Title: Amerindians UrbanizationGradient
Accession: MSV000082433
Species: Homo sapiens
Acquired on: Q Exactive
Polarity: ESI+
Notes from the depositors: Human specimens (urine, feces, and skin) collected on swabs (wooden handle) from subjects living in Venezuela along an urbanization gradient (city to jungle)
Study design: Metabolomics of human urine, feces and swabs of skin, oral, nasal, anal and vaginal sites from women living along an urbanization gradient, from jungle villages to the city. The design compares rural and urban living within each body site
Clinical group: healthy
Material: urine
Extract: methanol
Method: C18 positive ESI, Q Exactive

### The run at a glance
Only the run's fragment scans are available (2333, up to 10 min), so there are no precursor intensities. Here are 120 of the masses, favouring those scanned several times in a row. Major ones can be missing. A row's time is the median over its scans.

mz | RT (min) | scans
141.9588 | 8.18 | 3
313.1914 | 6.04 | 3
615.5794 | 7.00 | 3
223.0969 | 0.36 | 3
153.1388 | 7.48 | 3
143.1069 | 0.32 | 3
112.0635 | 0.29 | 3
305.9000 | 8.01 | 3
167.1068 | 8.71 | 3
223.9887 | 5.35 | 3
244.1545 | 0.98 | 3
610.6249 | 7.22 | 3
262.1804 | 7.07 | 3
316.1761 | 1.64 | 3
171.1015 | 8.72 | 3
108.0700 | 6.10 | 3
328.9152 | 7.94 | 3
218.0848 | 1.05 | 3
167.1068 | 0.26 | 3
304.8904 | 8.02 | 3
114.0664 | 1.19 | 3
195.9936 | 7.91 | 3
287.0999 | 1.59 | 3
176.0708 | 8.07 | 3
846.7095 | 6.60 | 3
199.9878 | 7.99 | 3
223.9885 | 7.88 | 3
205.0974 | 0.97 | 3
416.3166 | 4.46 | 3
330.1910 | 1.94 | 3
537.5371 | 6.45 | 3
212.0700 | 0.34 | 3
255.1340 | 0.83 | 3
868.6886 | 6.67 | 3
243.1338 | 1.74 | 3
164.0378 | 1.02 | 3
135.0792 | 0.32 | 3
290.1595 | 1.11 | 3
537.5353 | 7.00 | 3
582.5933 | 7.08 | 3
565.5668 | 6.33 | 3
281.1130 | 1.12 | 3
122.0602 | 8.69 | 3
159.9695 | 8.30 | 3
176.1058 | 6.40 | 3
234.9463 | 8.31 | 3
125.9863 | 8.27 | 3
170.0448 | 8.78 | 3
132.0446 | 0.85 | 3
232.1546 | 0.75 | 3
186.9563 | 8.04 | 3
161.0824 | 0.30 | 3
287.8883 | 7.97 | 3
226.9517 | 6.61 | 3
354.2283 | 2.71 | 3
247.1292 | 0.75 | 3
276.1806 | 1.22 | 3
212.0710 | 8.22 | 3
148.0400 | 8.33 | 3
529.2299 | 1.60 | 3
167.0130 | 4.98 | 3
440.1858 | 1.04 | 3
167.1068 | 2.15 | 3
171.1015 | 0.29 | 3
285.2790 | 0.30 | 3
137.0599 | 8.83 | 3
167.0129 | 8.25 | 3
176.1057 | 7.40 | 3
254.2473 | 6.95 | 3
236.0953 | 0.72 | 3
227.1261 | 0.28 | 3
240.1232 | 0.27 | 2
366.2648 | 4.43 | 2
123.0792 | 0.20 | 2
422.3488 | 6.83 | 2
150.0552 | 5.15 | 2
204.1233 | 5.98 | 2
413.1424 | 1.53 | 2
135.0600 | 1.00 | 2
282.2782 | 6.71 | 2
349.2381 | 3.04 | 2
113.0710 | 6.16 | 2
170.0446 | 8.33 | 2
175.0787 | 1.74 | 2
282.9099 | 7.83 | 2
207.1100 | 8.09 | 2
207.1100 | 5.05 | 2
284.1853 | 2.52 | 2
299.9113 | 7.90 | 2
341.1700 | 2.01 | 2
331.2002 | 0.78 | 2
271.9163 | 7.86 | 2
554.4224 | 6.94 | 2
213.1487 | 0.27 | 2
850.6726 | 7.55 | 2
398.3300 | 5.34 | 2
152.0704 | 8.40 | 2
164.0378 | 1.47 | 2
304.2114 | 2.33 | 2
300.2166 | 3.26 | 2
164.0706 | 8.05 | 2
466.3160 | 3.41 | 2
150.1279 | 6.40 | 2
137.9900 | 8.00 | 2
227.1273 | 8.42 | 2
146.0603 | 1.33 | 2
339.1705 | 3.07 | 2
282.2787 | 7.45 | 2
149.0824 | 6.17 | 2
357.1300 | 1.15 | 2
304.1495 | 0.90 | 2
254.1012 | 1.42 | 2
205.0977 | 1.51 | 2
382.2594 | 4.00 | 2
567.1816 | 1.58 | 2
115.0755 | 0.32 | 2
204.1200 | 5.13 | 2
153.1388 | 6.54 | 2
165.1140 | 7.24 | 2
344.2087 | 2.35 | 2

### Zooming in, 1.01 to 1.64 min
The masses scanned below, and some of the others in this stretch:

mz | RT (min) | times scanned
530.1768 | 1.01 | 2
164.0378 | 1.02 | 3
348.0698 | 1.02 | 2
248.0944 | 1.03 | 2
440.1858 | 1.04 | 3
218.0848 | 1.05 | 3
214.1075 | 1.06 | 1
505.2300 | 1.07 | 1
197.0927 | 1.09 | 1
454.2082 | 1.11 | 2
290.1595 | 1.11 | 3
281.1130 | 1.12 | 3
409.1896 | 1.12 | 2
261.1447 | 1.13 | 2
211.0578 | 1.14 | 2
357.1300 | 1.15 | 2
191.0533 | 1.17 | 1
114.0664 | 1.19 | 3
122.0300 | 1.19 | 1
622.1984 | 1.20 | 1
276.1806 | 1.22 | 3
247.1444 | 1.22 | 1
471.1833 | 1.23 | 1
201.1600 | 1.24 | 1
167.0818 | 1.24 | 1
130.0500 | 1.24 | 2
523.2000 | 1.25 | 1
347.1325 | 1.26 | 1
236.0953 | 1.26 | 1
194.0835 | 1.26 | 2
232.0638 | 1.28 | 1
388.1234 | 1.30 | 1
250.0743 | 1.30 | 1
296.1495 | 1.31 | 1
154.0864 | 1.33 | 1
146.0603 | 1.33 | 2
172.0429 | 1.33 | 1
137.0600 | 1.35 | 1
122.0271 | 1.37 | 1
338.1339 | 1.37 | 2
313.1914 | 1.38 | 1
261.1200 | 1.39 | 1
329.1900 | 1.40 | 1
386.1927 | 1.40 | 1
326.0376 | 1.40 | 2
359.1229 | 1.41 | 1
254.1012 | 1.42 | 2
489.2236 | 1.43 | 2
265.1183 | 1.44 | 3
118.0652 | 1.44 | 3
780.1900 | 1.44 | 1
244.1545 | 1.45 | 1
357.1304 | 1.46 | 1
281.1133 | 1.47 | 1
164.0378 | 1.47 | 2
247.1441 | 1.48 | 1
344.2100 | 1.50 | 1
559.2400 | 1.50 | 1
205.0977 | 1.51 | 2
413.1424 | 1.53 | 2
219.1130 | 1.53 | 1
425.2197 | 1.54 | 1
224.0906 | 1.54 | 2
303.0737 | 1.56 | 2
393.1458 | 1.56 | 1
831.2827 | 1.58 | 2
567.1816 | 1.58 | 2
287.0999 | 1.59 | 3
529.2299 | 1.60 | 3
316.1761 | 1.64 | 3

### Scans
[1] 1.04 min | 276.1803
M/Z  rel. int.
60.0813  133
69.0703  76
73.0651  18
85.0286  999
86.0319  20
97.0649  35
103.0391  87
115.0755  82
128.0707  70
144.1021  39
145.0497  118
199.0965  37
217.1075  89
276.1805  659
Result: Lipid: CAR 6:0;O (C13H25NO5, [M+H]+).
Annotated peaks: 60.0813: C3H10N+; 69.0703: C5H9+; 85.0286: C4H5O2+; 103.0391: C4H7O3+; 115.0755: C6H11O2+; 128.0707: C6H10NO2+; 145.0497: C6H9O4+; 217.1075: C10H17O5+ (loss of C3H9N); 276.1805: C13H26NO5+ (precursor)

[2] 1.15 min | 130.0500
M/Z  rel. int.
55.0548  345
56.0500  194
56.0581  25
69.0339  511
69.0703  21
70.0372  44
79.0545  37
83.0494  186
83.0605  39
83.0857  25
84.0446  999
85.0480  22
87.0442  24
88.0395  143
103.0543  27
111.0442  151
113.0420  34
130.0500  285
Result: Composition C5H8NO3+; not identified further.
Annotated peaks: 55.0548: C4H7+ (loss of CHNO3); 56.0500: C3H6N+ (loss of C2H2O3); 69.0339: C4H5O+ (loss of CH3NO2); 84.0446: C4H6NO+ (loss of CH2O2); 88.0395: C3H6NO2+ (loss of C2H2O); 130.0500: C5H8NO3+ (precursor)

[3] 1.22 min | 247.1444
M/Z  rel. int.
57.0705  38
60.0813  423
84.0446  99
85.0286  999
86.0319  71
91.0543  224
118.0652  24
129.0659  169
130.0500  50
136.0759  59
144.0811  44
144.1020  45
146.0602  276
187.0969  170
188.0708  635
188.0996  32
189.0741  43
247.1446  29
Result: Composition C14H19N2O2+; not identified further.
Annotated peaks: 60.0813: C3H10N+; 84.0446: C4H6NO+; 85.0286: C4H5O2+; 91.0543: C7H7+; 129.0659: C5H9N2O2+; 136.0759: C8H10NO+; 144.0811: C10H10N+; 144.1020: C7H14NO2+; 146.0602: C9H8NO+; 188.0708: C11H10NO2+ (loss of C3H9N); 247.1446: C14H19N2O2+ (precursor)

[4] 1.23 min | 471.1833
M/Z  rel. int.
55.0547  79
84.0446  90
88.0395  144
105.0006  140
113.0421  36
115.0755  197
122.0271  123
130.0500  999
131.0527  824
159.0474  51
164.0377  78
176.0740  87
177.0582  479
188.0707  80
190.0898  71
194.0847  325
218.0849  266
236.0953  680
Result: Ion C18H35N2O8S2+, likely [2M+H]+ of C9H17NO4S; structure open. Class: Carboxylic acids and derivatives. This ion alone may not settle the call.
Annotated peaks: 55.0547: C4H7+; 84.0446: C4H6NO+; 88.0395: C3H6NO2+; 105.0006: C3H5O2S+; 115.0755: C6H11O2+; 122.0271: C3H8NO2S+; 130.0500: C5H8NO3+; 131.0527: C6H11OS+; 159.0474: C7H11O2S+; 164.0377: C5H10NO3S+; 176.0740: C7H14NO2S+; 177.0582: C7H13O3S+; 188.0707: C11H10NO2+; 190.0898: C8H16NO2S+; 194.0847: C7H16NO3S+; 218.0849: C9H16NO3S+; 236.0953: C9H18NO4S+

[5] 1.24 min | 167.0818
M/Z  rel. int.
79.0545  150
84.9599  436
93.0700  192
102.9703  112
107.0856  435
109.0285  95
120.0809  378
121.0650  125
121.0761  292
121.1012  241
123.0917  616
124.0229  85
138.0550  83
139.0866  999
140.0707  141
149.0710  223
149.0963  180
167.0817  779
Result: Ion C8H11N2O2+, likely [M+H]+ of C8H10N2O2; structure open.
Annotated peaks: 79.0545: C6H7+ (loss of C2H4N2O2); 93.0700: C7H9+ (loss of CH2N2O2); 109.0285: C6H5O2+ (loss of C2H6N2); 121.0761: C7H9N2+ (loss of CH2O2); 123.0917: C7H11N2+ (loss of CO2); 138.0550: C7H8NO2+ (loss of CH3N); 139.0866: C7H11N2O+ (loss of CO); 140.0707: C7H10NO2+ (loss of HCN); 149.0710: C8H9N2O+ (loss of H2O); 167.0817: C8H11N2O2+ (precursor)

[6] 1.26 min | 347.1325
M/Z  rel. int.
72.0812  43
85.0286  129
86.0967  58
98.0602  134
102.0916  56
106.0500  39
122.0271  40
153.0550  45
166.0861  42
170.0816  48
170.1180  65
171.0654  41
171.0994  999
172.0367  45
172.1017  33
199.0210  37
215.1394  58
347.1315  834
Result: Ion C13H24NaO9+, likely [M+Na]+ of C13H24O9; structure open.
Annotated peaks: 85.0286: C4H5O2+; 153.0550: C8H9O3+; 171.0654: C8H11O4+; 171.0994: C7H16NaO3+; 347.1315: C13H24NaO9+ (precursor)

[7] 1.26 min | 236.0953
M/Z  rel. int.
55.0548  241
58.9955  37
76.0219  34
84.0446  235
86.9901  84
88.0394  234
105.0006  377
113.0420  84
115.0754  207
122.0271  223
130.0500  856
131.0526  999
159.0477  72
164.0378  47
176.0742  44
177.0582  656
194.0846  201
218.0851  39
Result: Comes out with scan 4, and together they fit one molecule, C9H17NO4S, as [2M+H]+ there and [M+H]+ here. So this ion is probably C9H18NO4S+.
Annotated peaks: 55.0548: C4H7+; 84.0446: C4H6NO+; 86.9901: C3H3OS+; 88.0394: C3H6NO2+; 105.0006: C3H5O2S+; 113.0420: C6H9S+; 115.0754: C6H11O2+; 122.0271: C3H8NO2S+; 130.0500: C5H8NO3+; 131.0526: C6H11OS+; 159.0477: C7H11O2S+ (loss of C2H7NO2); 164.0378: C5H10NO3S+ (loss of C4H8O); 176.0742: C7H14NO2S+ (loss of C2H4O2); 177.0582: C7H13O3S+ (loss of C2H5NO); 194.0846: C7H16NO3S+ (loss of C2H2O)

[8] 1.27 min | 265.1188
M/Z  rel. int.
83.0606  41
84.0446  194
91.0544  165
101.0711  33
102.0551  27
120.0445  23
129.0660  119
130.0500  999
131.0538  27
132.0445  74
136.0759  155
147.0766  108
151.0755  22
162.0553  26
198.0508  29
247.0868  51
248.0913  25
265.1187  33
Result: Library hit: Phenylacetylglutamine; C13H16N2O4; [M+H]+; C(CC(NC(=O)Cc1ccccc1)C(=O)O)C(N)=O. Compound class: Organic acids and derivatives / Carboxylic acids and derivatives.
Annotated peaks: 83.0606: C4H7N2+; 84.0446: C4H6NO+; 91.0544: C7H7+ benzyl/tropylium; 101.0711: C4H9N2O+; 102.0551: C4H8NO2+; 129.0660: C5H9N2O2+; 130.0500: C5H8NO3+ (*C(CCC(N)=O)C(=O)O); 136.0759: C8H10NO+ (*NC(=O)Cc1ccccc1); 147.0766: C5H11N2O3+ (*NC(CCC(N)=O)C(=O)O); 265.1187: C13H17N2O4+ (precursor)

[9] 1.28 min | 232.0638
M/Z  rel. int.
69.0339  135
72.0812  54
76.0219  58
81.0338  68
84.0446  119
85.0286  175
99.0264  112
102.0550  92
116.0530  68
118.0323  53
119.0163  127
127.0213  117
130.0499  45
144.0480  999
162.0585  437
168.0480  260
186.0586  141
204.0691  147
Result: Composition C9H14NO4S+; not identified further.
Ranked candidates for C9H15NO5S [M+H-H2O]+: CC(=O)NC(CSCC(C)C(=O)O)C(=O)O, p=0.07; CC(=O)NC(CSCCCC(=O)O)C(=O)O (in silico), p=0.03; other, p=0.90
Annotated peaks: 69.0339: C4H5O+; 72.0812: C4H10N+; 76.0219: C2H6NS+; 81.0338: C5H5O+; 84.0446: C4H6NO+; 85.0286: C4H5O2+; 99.0264: C5H7S+; 102.0550: C4H8NO2+; 116.0530: C5H10NS+; 118.0323: C4H8NOS+; 119.0163: C4H7O2S+; 127.0213: C6H7OS+; 130.0499: C5H8NO3+; 144.0480: C6H10NOS+ (loss of C3H4O3); 162.0585: C6H12NO2S+ (loss of C3H2O2); 168.0480: C8H10NOS+ (loss of CH2O2 + H2O); 186.0586: C8H12NO2S+ (loss of CH2O2); 204.0691: C8H14NO3S+ (loss of CO)

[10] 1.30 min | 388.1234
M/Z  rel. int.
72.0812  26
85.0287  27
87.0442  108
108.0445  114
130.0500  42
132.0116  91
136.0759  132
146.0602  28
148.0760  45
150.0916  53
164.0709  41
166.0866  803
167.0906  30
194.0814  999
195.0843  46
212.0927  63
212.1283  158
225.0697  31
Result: Ion C16H22NO10+, likely [M+H]+ of C16H21NO10; structure open.
Annotated peaks: 87.0442: C4H7O2+; 108.0445: C6H6NO+; 130.0500: C5H8NO3+; 136.0759: C8H10NO+; 148.0760: C9H10NO+; 150.0916: C9H12NO+; 164.0709: C9H10NO2+; 166.0866: C9H12NO2+; 194.0814: C10H12NO3+; 212.0927: C10H14NO4+; 212.1283: C11H18NO3+

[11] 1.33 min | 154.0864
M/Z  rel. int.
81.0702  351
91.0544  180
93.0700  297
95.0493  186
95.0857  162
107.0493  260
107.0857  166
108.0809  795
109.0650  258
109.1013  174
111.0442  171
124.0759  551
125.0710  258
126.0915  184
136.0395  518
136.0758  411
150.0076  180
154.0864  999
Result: Composition C8H12NO2+; not identified further.
Annotated peaks: 81.0702: C6H9+ (loss of C2H3NO2); 91.0544: C7H7+ (loss of CH5NO2); 93.0700: C7H9+ (loss of CH3NO2); 95.0493: C6H7O+ (loss of C2H5NO); 95.0857: C7H11+ (loss of CHNO2); 107.0493: C7H7O+ (loss of CH5NO); 108.0809: C7H10N+ (loss of CH2O2); 109.0650: C7H9O+ (loss of CH3NO); 111.0442: C6H7O2+ (loss of C2H5N); 124.0759: C7H10NO+ (loss of CH2O); 126.0915: C7H12NO+ (loss of CO); 136.0758: C8H10NO+ (loss of H2O); 154.0864: C8H12NO2+ (precursor)

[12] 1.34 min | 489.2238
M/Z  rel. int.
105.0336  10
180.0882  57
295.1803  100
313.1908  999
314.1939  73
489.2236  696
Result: Ranked ion formulas (unconfirmed): C26H37N2O3S2+ 0.08. Losses from the precursor: C6H8O6 to 313.1908.

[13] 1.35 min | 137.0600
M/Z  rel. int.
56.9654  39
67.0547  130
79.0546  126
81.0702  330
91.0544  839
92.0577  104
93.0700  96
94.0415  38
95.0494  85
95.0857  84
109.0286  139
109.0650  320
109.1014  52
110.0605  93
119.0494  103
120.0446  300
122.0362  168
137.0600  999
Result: Composition C8H9O2+; not identified further.
Annotated peaks: 67.0547: C5H7+ (loss of C3H2O2); 79.0546: C6H7+ (loss of C2H2O2); 81.0702: C6H9+ (loss of C2O2); 91.0544: C7H7+ (loss of CH2O2); 93.0700: C7H9+ (loss of CO2); 95.0494: C6H7O+ (loss of C2H2O); 109.0286: C6H5O2+ (loss of C2H4); 109.0650: C7H9O+ (loss of CO); 119.0494: C8H7O+ (loss of H2O); 122.0362: C7H6O2+•; 137.0600: C8H9O2+ (precursor)

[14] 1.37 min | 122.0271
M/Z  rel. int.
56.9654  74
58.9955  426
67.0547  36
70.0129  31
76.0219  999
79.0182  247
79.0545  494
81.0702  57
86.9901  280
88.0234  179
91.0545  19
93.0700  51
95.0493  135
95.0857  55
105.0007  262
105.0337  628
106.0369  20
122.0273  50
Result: Composition C3H8NO2S+; not identified further. Class: Carboxylic acids and derivatives. May be an in-source fragment.
Annotated peaks: 58.9955: C2H3S+ (loss of CH5NO2); 76.0219: C2H6NS+ (loss of CH2O2); 86.9901: C3H3OS+ (loss of H2O + NH3); 105.0007: C3H5O2S+ (loss of NH3); 122.0273: C3H8NO2S+ (precursor)

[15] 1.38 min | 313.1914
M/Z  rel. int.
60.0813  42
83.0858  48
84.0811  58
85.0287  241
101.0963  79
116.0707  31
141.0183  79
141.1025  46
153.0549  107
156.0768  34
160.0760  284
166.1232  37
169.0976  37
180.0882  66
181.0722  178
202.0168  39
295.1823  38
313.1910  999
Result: Tentative composition C19H25N2O2+.
Annotated peaks: 60.0813: C3H10N+; 83.0858: C6H11+; 84.0811: C5H10N+; 85.0287: C4H5O2+; 101.0963: C6H13O+; 116.0707: C5H10NO2+; 141.1025: C7H13N2O+; 160.0760: C10H10NO+; 166.1232: C10H16NO+; 169.0976: C8H13N2O2+; 295.1823: C19H23N2O+ (loss of H2O); 313.1910: C19H25N2O2+ (precursor)

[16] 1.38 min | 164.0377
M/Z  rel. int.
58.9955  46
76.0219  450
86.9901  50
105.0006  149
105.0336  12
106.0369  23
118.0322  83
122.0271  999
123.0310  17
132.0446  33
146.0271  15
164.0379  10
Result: [M+H]+ of N-acetyl-l-cysteine (C5H9NO3S); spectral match. CC(=O)NC(CS)C(=O)O. Class: Carboxylic acids and derivatives.
Annotated peaks: 58.9955: C2H3S+; 76.0219: C2H6NS+ (loss of C3H4O3); 86.9901: C3H3OS+ (loss of C2H7NO2); 105.0006: C3H5O2S+ (loss of C2H5NO); 118.0322: C4H8NOS+ (loss of CH2O2); 122.0271: C3H8NO2S+ (loss of C2H2O); 146.0271: C5H8NO2S+ (loss of H2O); 164.0379: C5H10NO3S+ (precursor)

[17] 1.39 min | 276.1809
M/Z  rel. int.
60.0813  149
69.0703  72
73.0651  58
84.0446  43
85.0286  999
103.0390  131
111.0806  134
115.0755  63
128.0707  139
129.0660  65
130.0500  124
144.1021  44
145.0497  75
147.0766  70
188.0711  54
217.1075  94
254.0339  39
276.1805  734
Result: Lipid: CAR 6:0;O (C13H25NO5, [M+H]+).
Annotated peaks: 60.0813: C3H10N+; 69.0703: C5H9+; 73.0651: C4H9O+; 84.0446: C4H6NO+; 85.0286: C4H5O2+; 103.0390: C4H7O3+; 111.0806: C7H11O+; 115.0755: C6H11O2+; 128.0707: C6H10NO2+; 130.0500: C5H8NO3+; 144.1021: C7H14NO2+; 145.0497: C6H9O4+; 217.1075: C10H17O5+ (loss of C3H9N); 276.1805: C13H26NO5+ (precursor)

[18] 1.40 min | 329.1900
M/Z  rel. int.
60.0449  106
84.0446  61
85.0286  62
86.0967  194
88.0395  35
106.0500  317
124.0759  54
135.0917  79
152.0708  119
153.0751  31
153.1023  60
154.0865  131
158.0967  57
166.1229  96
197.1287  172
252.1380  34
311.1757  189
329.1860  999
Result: By mass alone: 135.0917 C8H11N2+, 106.0500 C3H8NO3+, 88.0395 C3H6NO2+, 86.0967 C5H12N+, 85.0286 C4H5O2+, 84.0446 C4H6NO+, 60.0449 C2H6NO+. Often a marker: 86.0967 (leucine or isoleucine immonium), 84.0446 (glutamate or glutamine fragment); isomers are possible.

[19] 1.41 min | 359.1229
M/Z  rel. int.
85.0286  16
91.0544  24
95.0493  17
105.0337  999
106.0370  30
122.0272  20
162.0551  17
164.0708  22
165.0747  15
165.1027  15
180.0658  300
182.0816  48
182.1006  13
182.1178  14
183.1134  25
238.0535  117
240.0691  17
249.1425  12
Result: Composition C18H19N2O6+; not identified further. Class: Benzene and substituted derivatives.
Annotated peaks: 105.0337: C7H5O+; 180.0658: C9H10NO3+; 182.0816: C9H12NO3+

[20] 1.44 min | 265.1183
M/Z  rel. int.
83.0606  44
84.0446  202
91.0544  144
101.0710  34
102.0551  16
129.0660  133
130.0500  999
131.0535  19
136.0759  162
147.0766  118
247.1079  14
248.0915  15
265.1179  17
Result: [M+H]+ of Phenylacetylglutamine (C13H16N2O4); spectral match. NC(=O)CCC(NC(=O)Cc1ccccc1)C(=O)O. Compound class: Carboxylic acids and derivatives.
Annotated peaks: 83.0606: C4H7N2+; 84.0446: C4H6NO+; 91.0544: C7H7+ benzyl/tropylium; 101.0710: C4H9N2O+; 102.0551: C4H8NO2+; 129.0660: C5H9N2O2+; 130.0500: C5H8NO3+ (*C(CCC(N)=O)C(=O)O); 136.0759: C8H10NO+ (*NC(=O)Cc1ccccc1); 147.0766: C5H11N2O3+ (*NC(CCC(N)=O)C(=O)O); 247.1079: C13H15N2O3+ (loss of H2O); 248.0915: C13H14NO4+ (loss of NH3); 265.1179: C13H17N2O4+ (precursor)

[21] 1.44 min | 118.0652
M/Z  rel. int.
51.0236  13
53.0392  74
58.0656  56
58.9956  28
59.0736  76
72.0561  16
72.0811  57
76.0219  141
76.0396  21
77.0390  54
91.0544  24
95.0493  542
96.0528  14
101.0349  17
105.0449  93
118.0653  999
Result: Composition C8H8N+; not identified further.

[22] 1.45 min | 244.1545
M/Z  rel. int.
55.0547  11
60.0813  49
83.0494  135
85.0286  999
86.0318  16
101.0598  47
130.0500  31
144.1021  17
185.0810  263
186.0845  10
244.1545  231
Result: Composition C12H22NO4+; not identified further. Class: Fatty Acyls.
Annotated peaks: 60.0813: C3H10N+; 83.0494: C5H7O+; 85.0286: C4H5O2+; 101.0598: C5H9O2+; 185.0810: C9H13O4+ (loss of C3H9N); 244.1545: C12H22NO4+ (precursor)

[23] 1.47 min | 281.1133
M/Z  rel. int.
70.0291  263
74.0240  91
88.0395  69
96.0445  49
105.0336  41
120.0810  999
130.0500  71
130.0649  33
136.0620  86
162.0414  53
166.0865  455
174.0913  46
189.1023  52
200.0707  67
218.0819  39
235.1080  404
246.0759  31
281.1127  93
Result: Composition C13H17N2O5+; not identified further.
Annotated peaks: 70.0291: C3H4NO+; 74.0240: C2H4NO2+; 88.0395: C3H6NO2+; 96.0445: C5H6NO+; 105.0336: C7H5O+; 120.0810: C8H10N+; 130.0500: C5H8NO3+; 166.0865: C9H12NO2+; 174.0913: C11H12NO+; 189.1023: C11H13N2O+ (loss of C2H4O4); 200.0707: C12H10NO2+; 235.1080: C12H15N2O3+ (loss of CH2O2); 281.1127: C13H17N2O5+ (precursor)

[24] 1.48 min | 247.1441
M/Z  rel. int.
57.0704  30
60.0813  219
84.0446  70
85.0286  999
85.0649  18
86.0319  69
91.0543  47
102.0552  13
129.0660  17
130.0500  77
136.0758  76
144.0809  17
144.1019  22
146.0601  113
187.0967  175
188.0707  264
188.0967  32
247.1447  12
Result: Composition C14H19N2O2+; not identified further.
Annotated peaks: 60.0813: C3H10N+; 84.0446: C4H6NO+; 85.0286: C4H5O2+; 91.0543: C7H7+; 136.0758: C8H10NO+; 146.0601: C9H8NO+; 188.0707: C11H10NO2+ (loss of C3H9N); 247.1447: C14H19N2O2+ (precursor)

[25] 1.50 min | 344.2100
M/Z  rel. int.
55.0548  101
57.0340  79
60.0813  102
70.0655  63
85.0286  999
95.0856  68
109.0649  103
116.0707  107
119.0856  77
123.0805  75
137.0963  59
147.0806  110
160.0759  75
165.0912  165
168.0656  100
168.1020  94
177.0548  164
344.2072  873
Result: By mass alone: 119.0856 C9H11+, 116.0707 C5H10NO2+, 95.0856 C7H11+, 85.0286 C4H5O2+, 70.0655 C4H8N+, 60.0813 C3H10N+, 57.0340 C3H5O+, 55.0548 C4H7+. Often a marker: 85.0286 (the acylcarnitine marker); isomers are possible.

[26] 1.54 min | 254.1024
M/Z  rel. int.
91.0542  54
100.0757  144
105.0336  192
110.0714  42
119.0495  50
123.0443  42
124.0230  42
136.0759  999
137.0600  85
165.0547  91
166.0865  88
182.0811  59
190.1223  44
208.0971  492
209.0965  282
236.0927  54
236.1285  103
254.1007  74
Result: Ion C12H16NO5+, likely [M+H]+ of C12H15NO5; structure open. Class: Carboxylic acids and derivatives.
Ranked candidates for C12H15NO5 [M+H]+: N-Lactoyl-tyrosine (N-Lac-Tyr), CC(O)C(=O)NC(Cc1ccc(O)cc1)C(=O)O, p=0.11; other, p=0.89
Annotated peaks: 91.0542: C7H7+; 100.0757: C5H10NO+; 105.0336: C7H5O+; 119.0495: C8H7O+; 123.0443: C7H7O2+; 136.0759: C8H10NO+; 137.0600: C8H9O2+; 165.0547: C9H9O3+ (loss of C3H7NO2); 166.0865: C9H12NO2+ (loss of C3H4O3); 182.0811: C9H12NO3+ (loss of C3H4O2); 208.0971: C11H14NO3+ (loss of CH2O2); 236.0927: C12H14NO4+ (loss of H2O); 254.1007: C12H16NO5+ (precursor)

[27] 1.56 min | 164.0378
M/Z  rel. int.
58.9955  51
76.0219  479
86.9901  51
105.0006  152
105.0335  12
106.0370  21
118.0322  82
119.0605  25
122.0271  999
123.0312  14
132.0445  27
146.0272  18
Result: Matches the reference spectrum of N-acetyl-l-cysteine. Formula C5H9NO3S, ion [M+H]+, structure CC(=O)NC(CS)C(=O)O. (Organic acids and derivatives > Carboxylic acids and derivatives).
Annotated peaks: 58.9955: C2H3S+; 76.0219: C2H6NS+ (loss of C3H4O3); 86.9901: C3H3OS+ (loss of C2H7NO2); 105.0006: C3H5O2S+ (loss of C2H5NO); 118.0322: C4H8NOS+ (loss of CH2O2); 122.0271: C3H8NO2S+ (loss of C2H2O); 146.0272: C5H8NO2S+ (loss of H2O)

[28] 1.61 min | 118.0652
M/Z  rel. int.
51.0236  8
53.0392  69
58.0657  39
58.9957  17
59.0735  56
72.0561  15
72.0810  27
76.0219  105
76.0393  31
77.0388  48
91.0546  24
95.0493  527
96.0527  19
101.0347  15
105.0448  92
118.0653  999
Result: Composition C8H8N+; not identified further.

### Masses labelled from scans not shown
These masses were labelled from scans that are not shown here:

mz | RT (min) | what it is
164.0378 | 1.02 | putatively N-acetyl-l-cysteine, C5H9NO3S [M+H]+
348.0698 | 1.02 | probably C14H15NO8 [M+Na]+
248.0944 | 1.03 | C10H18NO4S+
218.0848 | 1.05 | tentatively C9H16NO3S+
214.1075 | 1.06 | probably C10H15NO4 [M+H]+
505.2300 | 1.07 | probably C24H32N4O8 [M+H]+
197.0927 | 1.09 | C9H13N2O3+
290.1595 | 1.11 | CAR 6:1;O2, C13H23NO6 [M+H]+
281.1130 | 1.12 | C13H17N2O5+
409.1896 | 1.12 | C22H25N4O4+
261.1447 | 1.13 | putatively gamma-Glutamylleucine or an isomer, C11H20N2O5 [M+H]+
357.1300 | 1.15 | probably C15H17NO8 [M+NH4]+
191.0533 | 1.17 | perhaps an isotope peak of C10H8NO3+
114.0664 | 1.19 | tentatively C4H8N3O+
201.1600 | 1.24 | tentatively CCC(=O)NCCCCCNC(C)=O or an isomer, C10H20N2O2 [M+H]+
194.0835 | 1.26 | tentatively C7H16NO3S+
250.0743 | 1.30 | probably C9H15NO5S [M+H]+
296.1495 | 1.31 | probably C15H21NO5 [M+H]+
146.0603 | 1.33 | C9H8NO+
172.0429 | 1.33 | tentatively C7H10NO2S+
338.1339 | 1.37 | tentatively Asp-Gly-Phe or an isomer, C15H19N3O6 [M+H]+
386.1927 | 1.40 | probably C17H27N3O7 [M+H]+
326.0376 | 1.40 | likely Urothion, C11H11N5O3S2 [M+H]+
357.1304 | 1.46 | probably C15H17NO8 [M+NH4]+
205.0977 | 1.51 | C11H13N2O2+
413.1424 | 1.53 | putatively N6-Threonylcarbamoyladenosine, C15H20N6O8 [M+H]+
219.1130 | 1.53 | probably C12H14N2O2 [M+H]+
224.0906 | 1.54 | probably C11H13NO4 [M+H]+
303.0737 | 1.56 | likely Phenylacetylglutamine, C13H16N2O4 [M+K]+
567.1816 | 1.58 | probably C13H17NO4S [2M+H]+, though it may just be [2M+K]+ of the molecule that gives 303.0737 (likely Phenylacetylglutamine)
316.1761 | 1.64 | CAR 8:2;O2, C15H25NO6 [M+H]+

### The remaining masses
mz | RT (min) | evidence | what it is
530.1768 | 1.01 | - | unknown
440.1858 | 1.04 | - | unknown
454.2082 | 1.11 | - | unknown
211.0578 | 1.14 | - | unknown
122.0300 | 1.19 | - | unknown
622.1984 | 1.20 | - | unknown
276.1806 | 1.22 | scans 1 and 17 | CAR 6:0;O, C13H25NO5 [M+H]+
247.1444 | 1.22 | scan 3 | C14H19N2O2+
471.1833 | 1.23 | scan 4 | probably C9H17NO4S [2M+H]+
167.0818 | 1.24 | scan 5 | probably C8H10N2O2 [M+H]+
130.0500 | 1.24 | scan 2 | C5H8NO3+
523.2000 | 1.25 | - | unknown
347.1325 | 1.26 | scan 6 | probably C13H24O9 [M+Na]+
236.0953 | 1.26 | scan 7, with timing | probably [M+H]+ of the molecule that gives 471.1833 (C9H17NO4S)
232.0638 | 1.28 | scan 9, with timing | probably [M+H-H2O]+ of the molecule that gives 250.0743 (C9H15NO5S)
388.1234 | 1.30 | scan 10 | probably C16H21NO10 [M+H]+
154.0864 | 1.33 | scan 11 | C8H12NO2+
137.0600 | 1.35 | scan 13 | C8H9O2+
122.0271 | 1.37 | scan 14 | C3H8NO2S+
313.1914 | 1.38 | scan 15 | tentatively C19H25N2O2+
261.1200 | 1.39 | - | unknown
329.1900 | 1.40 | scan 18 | unknown
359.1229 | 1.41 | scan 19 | C18H19N2O6+
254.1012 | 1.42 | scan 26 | probably C12H15NO5 [M+H]+
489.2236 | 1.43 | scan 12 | unknown
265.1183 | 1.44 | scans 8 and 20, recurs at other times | putatively Phenylacetylglutamine, C13H16N2O4 [M+H]+ (perhaps background, or a peak's tail)
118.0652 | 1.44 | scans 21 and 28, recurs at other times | probably C8H8N+ (perhaps background, or a peak's tail)
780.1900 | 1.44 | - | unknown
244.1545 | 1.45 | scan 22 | C12H22NO4+
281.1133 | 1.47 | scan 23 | C13H17N2O5+
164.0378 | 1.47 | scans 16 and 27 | putatively N-acetyl-l-cysteine, C5H9NO3S [M+H]+
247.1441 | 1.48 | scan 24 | C14H19N2O2+
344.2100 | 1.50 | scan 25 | unknown
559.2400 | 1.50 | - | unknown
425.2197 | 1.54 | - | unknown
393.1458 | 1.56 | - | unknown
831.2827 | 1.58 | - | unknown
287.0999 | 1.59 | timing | probably [M+Na]+ of the molecule that gives 303.0737 (likely Phenylacetylglutamine)
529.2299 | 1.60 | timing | probably [2M+H]+ of the molecule that gives 303.0737 (likely Phenylacetylglutamine)

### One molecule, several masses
- At 1.23 min, 2 masses probably come from one molecule, C9H17NO4S: 471.1833 [2M+H]+ and 236.0953 [M+H]+.
- At 1.30 min, 2 masses probably come from one molecule, C9H15NO5S: 250.0743 [M+H]+ and 232.0638 [M+H-H2O]+.
- At 1.56 min, 3 masses probably come from one molecule, likely Phenylacetylglutamine (C13H16N2O4): 303.0737 [M+K]+, 287.0999 [M+Na]+ and 529.2299 [2M+H]+.